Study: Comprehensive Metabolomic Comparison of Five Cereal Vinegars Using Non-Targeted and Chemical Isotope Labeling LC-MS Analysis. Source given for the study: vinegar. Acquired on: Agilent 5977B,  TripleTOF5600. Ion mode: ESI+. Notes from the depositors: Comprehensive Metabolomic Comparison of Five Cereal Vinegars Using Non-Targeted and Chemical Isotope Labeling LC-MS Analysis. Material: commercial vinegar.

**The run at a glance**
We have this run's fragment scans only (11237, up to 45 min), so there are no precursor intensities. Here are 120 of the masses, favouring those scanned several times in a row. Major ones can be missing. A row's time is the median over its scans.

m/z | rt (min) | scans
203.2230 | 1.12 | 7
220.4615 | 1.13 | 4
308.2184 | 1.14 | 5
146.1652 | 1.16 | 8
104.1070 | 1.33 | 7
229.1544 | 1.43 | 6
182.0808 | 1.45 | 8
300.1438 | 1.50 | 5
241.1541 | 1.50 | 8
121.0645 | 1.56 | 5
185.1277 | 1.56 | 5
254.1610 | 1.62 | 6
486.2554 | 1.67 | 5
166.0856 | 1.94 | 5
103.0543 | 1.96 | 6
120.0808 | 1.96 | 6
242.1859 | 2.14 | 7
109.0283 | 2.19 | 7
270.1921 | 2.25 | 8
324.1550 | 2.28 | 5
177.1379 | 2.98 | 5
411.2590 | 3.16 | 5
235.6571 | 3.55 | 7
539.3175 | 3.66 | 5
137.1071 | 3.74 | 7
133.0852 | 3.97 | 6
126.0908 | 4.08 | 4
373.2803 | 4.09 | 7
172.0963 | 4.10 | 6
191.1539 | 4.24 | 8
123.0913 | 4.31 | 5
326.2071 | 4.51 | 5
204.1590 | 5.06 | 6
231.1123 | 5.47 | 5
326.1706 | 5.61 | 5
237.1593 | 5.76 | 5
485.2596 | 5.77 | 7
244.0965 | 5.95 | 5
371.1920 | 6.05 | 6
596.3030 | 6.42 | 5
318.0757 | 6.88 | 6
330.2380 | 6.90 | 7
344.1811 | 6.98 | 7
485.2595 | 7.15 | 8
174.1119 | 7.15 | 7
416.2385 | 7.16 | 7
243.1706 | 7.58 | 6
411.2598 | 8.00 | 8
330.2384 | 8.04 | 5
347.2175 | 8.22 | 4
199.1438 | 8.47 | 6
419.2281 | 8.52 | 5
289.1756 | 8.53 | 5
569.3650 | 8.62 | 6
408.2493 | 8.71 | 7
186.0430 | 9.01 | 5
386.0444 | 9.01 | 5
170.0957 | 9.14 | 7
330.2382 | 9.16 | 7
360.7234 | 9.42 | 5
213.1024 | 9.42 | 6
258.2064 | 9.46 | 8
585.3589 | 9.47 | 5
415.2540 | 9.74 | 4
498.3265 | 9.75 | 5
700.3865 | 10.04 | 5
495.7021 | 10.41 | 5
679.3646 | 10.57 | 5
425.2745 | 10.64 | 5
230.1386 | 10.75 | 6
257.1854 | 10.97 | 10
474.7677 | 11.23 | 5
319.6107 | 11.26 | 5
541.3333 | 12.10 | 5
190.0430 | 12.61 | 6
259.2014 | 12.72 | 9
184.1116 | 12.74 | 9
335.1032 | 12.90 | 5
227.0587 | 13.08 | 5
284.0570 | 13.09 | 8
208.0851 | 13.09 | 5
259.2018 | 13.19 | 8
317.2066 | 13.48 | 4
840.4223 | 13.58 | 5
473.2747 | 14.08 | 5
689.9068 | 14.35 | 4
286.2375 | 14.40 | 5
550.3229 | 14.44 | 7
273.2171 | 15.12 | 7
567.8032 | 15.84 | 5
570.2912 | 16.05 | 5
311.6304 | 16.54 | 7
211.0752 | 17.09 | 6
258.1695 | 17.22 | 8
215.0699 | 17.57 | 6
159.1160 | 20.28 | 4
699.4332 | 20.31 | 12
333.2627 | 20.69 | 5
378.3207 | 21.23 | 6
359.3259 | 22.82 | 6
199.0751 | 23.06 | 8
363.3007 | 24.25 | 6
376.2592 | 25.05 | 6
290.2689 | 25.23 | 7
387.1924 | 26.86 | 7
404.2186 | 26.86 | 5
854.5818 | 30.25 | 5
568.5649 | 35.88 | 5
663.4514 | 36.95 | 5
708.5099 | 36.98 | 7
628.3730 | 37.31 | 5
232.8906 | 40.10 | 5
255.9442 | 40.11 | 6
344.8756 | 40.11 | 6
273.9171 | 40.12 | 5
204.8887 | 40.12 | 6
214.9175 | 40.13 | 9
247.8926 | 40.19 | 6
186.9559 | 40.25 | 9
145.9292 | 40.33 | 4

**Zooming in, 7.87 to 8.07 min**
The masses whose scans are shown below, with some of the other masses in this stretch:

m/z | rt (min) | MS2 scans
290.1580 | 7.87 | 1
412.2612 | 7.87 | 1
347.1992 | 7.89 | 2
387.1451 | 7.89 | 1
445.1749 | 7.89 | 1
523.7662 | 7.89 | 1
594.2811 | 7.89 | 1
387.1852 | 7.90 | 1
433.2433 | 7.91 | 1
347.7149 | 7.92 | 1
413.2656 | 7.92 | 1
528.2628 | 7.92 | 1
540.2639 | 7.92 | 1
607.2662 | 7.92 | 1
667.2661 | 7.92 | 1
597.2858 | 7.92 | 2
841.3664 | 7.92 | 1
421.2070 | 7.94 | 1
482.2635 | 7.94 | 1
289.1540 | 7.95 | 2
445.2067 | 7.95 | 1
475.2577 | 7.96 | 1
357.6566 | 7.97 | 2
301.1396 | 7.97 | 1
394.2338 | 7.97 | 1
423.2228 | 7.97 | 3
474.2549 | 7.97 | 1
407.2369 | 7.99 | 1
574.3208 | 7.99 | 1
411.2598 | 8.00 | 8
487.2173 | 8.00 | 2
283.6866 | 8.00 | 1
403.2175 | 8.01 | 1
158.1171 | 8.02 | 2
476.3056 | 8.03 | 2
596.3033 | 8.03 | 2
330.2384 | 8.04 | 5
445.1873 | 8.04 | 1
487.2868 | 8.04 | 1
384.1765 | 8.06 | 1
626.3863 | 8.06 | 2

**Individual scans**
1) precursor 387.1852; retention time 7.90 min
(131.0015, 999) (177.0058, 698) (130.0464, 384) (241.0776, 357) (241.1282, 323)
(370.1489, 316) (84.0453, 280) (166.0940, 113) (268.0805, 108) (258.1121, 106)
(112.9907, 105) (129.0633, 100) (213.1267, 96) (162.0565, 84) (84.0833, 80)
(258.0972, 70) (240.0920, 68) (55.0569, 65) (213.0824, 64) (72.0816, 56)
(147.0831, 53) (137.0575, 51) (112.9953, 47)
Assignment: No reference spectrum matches. No formula scored well. Losses from the precursor: C6H10O4 to 241.1282. Small ions: 84.0453 C4H6NO+, 72.0816 C4H10N+.

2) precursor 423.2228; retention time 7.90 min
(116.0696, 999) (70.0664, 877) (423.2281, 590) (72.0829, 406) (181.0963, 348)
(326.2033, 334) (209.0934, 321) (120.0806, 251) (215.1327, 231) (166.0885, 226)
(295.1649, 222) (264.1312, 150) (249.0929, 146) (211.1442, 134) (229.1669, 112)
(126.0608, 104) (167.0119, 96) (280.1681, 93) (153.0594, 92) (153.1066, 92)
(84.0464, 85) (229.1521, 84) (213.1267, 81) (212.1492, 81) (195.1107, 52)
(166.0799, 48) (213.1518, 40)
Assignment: C20H31N4O6+; most likely C20H30N4O6 as [M+H]+. No structure assigned.
Candidates for C20H30N4O6 [M+H]+, with the chance of each:
CC(C)C(NC(=O)C1CCCN1C(=O)C1CCC(=O)N1)C(=O)N1CCCC1C(=O)O (in silico): 9%
CC(C)C(NC(=O)C1CCCN1C(=O)C1CCCN1C(=O)C1CCC(=O)N1)C(=O)O (in silico): 3%
something else: 88%
Peak assignments:
120.0806 C8H10N+
181.0963 C9H13N2O2+
209.0934 C10H13N2O3+
211.1442 C11H19N2O2+
229.1669 C10H21N4O2+
249.0929 C17H13O2+
295.1649 C15H23N2O4+
423.2281 C20H31N4O6+ precursor

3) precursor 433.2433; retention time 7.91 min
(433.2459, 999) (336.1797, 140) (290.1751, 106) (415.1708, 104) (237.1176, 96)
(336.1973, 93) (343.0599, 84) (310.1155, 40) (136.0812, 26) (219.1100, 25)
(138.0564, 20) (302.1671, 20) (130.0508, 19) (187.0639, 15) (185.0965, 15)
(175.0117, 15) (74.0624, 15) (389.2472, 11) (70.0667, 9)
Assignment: Ion formula probably C20H34N4NaO5+. This ion alone may not settle the call.

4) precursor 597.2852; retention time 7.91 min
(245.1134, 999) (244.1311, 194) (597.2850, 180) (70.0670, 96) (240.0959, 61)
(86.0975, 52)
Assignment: C26H41N6O10+; most likely C26H40N6O10 as [M+H]+. No structure assigned.
Candidates for C26H40N6O10 [M+H]+, with the chance of each:
CCC(C)C(NC(=O)C(CCC(N)=O)NC(=O)C1CCC(=O)N1)C(=O)N1CCCC1C(=O)NC(CCC(=O)O)C(=O)O (in silico): 15%
something else: 85%
Peak assignments:
86.0975 C5H12N+
597.2850 C26H41N6O10+ precursor

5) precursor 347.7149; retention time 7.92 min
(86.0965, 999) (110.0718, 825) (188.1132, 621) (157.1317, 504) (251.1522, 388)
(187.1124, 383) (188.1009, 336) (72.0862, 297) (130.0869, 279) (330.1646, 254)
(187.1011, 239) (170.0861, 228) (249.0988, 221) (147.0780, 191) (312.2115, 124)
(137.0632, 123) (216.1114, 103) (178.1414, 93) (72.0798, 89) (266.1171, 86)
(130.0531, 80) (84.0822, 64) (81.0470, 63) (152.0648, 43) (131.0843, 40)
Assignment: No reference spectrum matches. No formula scored well. Small ions: 130.0869 C6H12NO2+, 86.0965 C5H12N+, 72.0798 C4H10N+.

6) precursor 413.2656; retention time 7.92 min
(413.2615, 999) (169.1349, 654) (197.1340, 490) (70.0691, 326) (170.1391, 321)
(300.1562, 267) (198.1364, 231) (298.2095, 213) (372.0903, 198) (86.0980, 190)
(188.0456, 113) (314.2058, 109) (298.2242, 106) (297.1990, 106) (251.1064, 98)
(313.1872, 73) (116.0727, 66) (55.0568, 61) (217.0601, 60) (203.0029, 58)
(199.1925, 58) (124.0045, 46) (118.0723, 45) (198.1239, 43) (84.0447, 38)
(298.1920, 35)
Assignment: C20H35N4O5+; most likely C20H34N4O5 as [M+H]+. No structure assigned. What was isolated is the M+2 isotope of that ion.

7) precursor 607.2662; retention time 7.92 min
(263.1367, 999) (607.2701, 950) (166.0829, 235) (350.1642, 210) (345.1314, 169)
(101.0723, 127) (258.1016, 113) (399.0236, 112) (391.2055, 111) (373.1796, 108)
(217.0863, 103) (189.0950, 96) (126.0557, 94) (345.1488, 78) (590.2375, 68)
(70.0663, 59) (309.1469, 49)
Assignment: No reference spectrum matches. No formula scored well. Small ions: 126.0557 C6H8NO2+, 70.0663 C4H8N+.

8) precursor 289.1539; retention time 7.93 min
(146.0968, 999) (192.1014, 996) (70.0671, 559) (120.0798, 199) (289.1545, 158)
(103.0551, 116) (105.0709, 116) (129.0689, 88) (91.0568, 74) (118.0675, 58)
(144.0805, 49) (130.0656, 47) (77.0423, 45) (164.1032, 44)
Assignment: C16H21N2O3+; most likely C16H20N2O3 as [M+H]+. No structure assigned. This scan alone may not settle the call.
Peak assignments:
103.0551 C8H7+
105.0709 C8H9+
130.0656 C9H8N+
144.0805 C10H10N+
146.0968 C10H12N+
192.1014 C11H14NO2+ (C5H7NO lost)
289.1545 C16H21N2O3+ precursor

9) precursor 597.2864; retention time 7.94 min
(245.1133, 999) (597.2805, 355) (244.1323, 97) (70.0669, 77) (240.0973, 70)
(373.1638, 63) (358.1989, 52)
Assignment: C26H41N6O10+; most likely C26H40N6O10 as [M+H]+. No structure assigned.
Candidates for C26H40N6O10 [M+H]+, with the chance of each:
CCC(C)C(NC(=O)C(CCC(N)=O)NC(=O)C1CCC(=O)N1)C(=O)N1CCCC1C(=O)NC(CCC(=O)O)C(=O)O (in silico): 15%
something else: 85%
Peak assignments:
240.0973 C10H14N3O4+
358.1989 C16H28N3O6+

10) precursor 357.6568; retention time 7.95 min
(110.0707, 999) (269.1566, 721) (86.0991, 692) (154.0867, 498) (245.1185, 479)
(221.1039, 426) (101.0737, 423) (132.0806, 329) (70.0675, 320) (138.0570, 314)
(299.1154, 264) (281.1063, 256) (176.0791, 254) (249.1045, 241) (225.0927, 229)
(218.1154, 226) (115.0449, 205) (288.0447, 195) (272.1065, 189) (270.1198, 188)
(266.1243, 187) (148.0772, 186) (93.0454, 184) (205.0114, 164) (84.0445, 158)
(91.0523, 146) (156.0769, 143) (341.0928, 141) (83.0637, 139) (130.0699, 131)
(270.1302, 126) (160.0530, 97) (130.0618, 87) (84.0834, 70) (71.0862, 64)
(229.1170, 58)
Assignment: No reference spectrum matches. No formula scored well. Small ions: 132.0806 C9H10N+, 84.0445 C4H6NO+, 71.0862 C5H11+.

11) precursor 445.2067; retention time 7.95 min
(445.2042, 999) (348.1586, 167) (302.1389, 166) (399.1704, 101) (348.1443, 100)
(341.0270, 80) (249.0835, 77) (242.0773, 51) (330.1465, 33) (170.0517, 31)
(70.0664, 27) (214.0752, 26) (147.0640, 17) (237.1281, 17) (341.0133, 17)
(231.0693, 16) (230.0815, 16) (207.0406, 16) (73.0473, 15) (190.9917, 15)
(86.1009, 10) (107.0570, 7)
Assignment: Comes out with scan 2, and together they fit one molecule, C20H30N4O6, as [M+H]+ there and [M+Na]+ here. That would make the ion C20H30N4NaO6+.
Peak assignments:
147.0640 C5H8N4Na+
230.0815 C13H12NO3+
231.0693 C5H12N4NaO5+
237.1281 C17H17O+
242.0773 C9H12N3O5+
330.1465 C17H20N3O4+
445.2042 C20H30N4NaO6+ precursor

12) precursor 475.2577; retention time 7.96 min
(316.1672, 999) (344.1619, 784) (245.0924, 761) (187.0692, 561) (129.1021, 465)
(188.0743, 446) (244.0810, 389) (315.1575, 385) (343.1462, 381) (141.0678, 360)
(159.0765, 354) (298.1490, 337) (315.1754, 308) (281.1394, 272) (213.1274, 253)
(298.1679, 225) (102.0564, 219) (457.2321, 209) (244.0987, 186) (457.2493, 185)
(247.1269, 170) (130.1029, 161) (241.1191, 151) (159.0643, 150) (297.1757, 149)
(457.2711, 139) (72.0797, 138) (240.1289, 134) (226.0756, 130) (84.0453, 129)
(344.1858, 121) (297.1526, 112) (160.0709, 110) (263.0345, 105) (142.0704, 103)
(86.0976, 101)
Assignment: C20H36N5O8+; most likely C20H35N5O8 as [M+H]+. No structure assigned. What was isolated is the M+1 isotope of that ion.

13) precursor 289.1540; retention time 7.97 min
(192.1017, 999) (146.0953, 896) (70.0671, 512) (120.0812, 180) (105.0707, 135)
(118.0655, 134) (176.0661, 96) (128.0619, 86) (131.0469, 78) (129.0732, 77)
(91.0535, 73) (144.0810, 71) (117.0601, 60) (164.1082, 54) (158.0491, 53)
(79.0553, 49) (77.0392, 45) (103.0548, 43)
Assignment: C16H21N2O3+; most likely C16H20N2O3 as [M+H]+. No structure assigned. Likely class: Carboxylic acids and derivatives. This scan alone may not settle the call.
Peak assignments:
77.0392 C6H5+
79.0553 C6H7+
91.0535 C7H7+
103.0548 C8H7+
105.0707 C8H9+
118.0655 C8H8N+
120.0812 C8H10N+
144.0810 C10H10N+
164.1082 C10H14NO+
192.1017 C11H14NO2+ (C5H7NO lost)

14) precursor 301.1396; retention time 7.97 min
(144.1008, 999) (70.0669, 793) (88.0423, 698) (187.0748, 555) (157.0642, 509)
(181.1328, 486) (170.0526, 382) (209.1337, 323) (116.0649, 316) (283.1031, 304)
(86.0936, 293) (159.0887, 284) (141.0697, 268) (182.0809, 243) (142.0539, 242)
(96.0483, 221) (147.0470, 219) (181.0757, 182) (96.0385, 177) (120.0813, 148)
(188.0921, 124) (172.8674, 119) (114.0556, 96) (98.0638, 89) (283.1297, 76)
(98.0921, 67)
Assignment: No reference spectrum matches. No formula scored well. Small ions: 120.0813 C8H10N+, 114.0556 C5H8NO2+.

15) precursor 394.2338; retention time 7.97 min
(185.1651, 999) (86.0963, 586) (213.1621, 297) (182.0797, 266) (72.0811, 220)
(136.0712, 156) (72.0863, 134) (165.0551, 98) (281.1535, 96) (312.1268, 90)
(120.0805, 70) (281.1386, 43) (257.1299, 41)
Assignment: [M+H]+ of C20H31N3O5; a weak lead is Leu-Val-Tyr, CC(C)CC(N)C(=O)NC(C(=O)NC(Cc1ccc(O)cc1)C(=O)O)C(C)C or something close to it.
Candidates for C20H31N3O5 [M+H]+, with the chance of each:
Leu-Val-Tyr, CC(C)CC(N)C(=O)NC(C(=O)NC(Cc1ccc(O)cc1)C(=O)O)C(C)C: 41%
Ile-Val-Tyr, CCC(C)C(N)C(=O)NC(C(=O)NC(Cc1ccc(O)cc1)C(=O)O)C(C)C: 12%
something else: 47%
Peak assignments:
72.0811 C4H10N+
86.0963 C5H12N+
120.0805 C8H10N+
136.0712 C3H10N3O3+
165.0551 C9H9O3+
185.1651 C10H21N2O+
281.1386 C15H21O5+
281.1535 C19H21O2+

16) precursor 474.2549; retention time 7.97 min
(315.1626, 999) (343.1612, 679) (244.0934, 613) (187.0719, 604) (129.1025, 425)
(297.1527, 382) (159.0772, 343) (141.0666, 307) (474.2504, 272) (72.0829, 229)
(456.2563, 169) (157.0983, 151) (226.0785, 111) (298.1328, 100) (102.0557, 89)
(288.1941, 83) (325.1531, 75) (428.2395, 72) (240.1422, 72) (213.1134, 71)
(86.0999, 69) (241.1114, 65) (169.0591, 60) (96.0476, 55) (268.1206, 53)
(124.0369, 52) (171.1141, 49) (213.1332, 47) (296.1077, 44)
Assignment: C20H36N5O8+; most likely C20H35N5O8 as [M+H]+. No structure assigned.
Peak assignments:
102.0557 C4H8NO2+
129.1025 C6H13N2O+
141.0666 C6H9N2O2+
157.0983 C7H13N2O2+
159.0772 C6H11N2O3+
171.1141 C8H15N2O2+
187.0719 C7H11N2O4+
244.0934 C9H14N3O5+
296.1077 C9H18N3O8+
298.1328 C17H18N2O3+•
343.1612 C14H23N4O6+

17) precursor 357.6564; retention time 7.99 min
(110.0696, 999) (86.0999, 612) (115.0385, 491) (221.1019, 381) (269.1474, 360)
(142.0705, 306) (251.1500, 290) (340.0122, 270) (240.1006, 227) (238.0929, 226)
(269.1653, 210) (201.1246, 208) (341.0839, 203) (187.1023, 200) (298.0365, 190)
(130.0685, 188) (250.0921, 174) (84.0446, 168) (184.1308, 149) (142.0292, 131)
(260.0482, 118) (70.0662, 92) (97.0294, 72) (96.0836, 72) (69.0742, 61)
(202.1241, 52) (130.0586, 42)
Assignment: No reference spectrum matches. No formula scored well. Small ions: 115.0385 C5H7O3+, 97.0294 C5H5O2+, 84.0446 C4H6NO+, 70.0662 C4H8N+.

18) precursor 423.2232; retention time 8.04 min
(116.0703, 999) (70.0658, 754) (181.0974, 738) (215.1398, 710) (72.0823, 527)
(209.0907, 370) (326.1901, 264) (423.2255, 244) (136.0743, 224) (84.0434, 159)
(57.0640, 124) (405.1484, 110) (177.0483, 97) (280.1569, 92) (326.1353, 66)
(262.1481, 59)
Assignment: C20H31N4O6+; most likely C20H30N4O6 as [M+H]+. No structure assigned.
Candidates, with the chance of each:
CC(C)C(NC(=O)C1CCCN1C(=O)C1CCC(=O)N1)C(=O)N1CCCC1C(=O)O as [M+H]+ (in silico): 16%
CC(C)C(NC(=O)C1CCCN1C(=O)C(N)CCC(=O)O)C(=O)N1CCCC1C(=O)O as [M+H-H2O]+ (in silico): 3%
something else: 81%
Peak assignments:
70.0658 C4H8N+
116.0703 C5H10NO2+
181.0974 C9H13N2O2+
215.1398 C10H19N2O3+
326.1353 C14H20N3O6+ (C6H11N lost)
423.2255 C20H31N4O6+ precursor

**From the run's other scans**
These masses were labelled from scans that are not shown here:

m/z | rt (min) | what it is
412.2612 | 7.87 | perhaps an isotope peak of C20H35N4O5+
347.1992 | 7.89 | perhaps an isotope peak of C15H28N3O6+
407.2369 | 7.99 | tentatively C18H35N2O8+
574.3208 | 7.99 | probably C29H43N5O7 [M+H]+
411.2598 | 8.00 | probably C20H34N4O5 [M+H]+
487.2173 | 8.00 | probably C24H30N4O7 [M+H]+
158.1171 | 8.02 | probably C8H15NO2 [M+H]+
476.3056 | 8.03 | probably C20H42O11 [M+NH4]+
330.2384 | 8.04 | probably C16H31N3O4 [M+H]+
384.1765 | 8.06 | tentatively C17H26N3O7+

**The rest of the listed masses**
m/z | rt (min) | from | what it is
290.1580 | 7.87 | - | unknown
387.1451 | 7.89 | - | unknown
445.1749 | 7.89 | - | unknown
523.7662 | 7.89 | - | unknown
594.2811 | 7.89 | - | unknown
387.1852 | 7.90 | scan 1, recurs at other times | unknown (perhaps background, or a peak's tail)
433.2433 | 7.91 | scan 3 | tentatively C20H34N4NaO5+
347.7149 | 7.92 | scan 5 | unknown
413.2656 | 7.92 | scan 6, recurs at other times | perhaps an isotope peak of C20H35N4O5+ (perhaps background, or a peak's tail)
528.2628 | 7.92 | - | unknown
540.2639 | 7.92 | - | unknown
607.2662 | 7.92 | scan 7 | unknown
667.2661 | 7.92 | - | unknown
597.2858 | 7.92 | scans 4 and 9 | probably C26H40N6O10 [M+H]+
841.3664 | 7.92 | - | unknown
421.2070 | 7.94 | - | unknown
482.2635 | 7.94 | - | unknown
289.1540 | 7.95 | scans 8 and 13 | probably C16H20N2O3 [M+H]+
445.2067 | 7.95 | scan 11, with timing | probably [M+Na]+ of the molecule that gives 423.2228 (C20H30N4O6)
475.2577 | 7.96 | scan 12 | perhaps an isotope peak of C20H36N5O8+
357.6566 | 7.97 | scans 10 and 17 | unknown
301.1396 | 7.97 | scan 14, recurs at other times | unknown (perhaps background, or a peak's tail)
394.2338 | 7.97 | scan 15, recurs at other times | tentatively Leu-Val-Tyr or an isomer, C20H31N3O5 [M+H]+ (perhaps background, or a peak's tail)
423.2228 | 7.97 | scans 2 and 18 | probably C20H30N4O6 [M+H]+
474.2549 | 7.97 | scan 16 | probably C20H35N5O8 [M+H]+
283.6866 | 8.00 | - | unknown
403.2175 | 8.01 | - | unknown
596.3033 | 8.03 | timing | probably [M+Na]+ of the molecule that gives 574.3208 (C29H43N5O7)
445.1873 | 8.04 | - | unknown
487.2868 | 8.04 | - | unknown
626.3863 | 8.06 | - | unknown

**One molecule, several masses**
- At 7.97 min, 2 masses probably come from one molecule, C20H30N4O6: 423.2228 [M+H]+ and 445.2067 [M+Na]+.
- At 7.99 min, 2 masses probably come from one molecule, C29H43N5O7: 574.3208 [M+H]+ and 596.3033 [M+Na]+.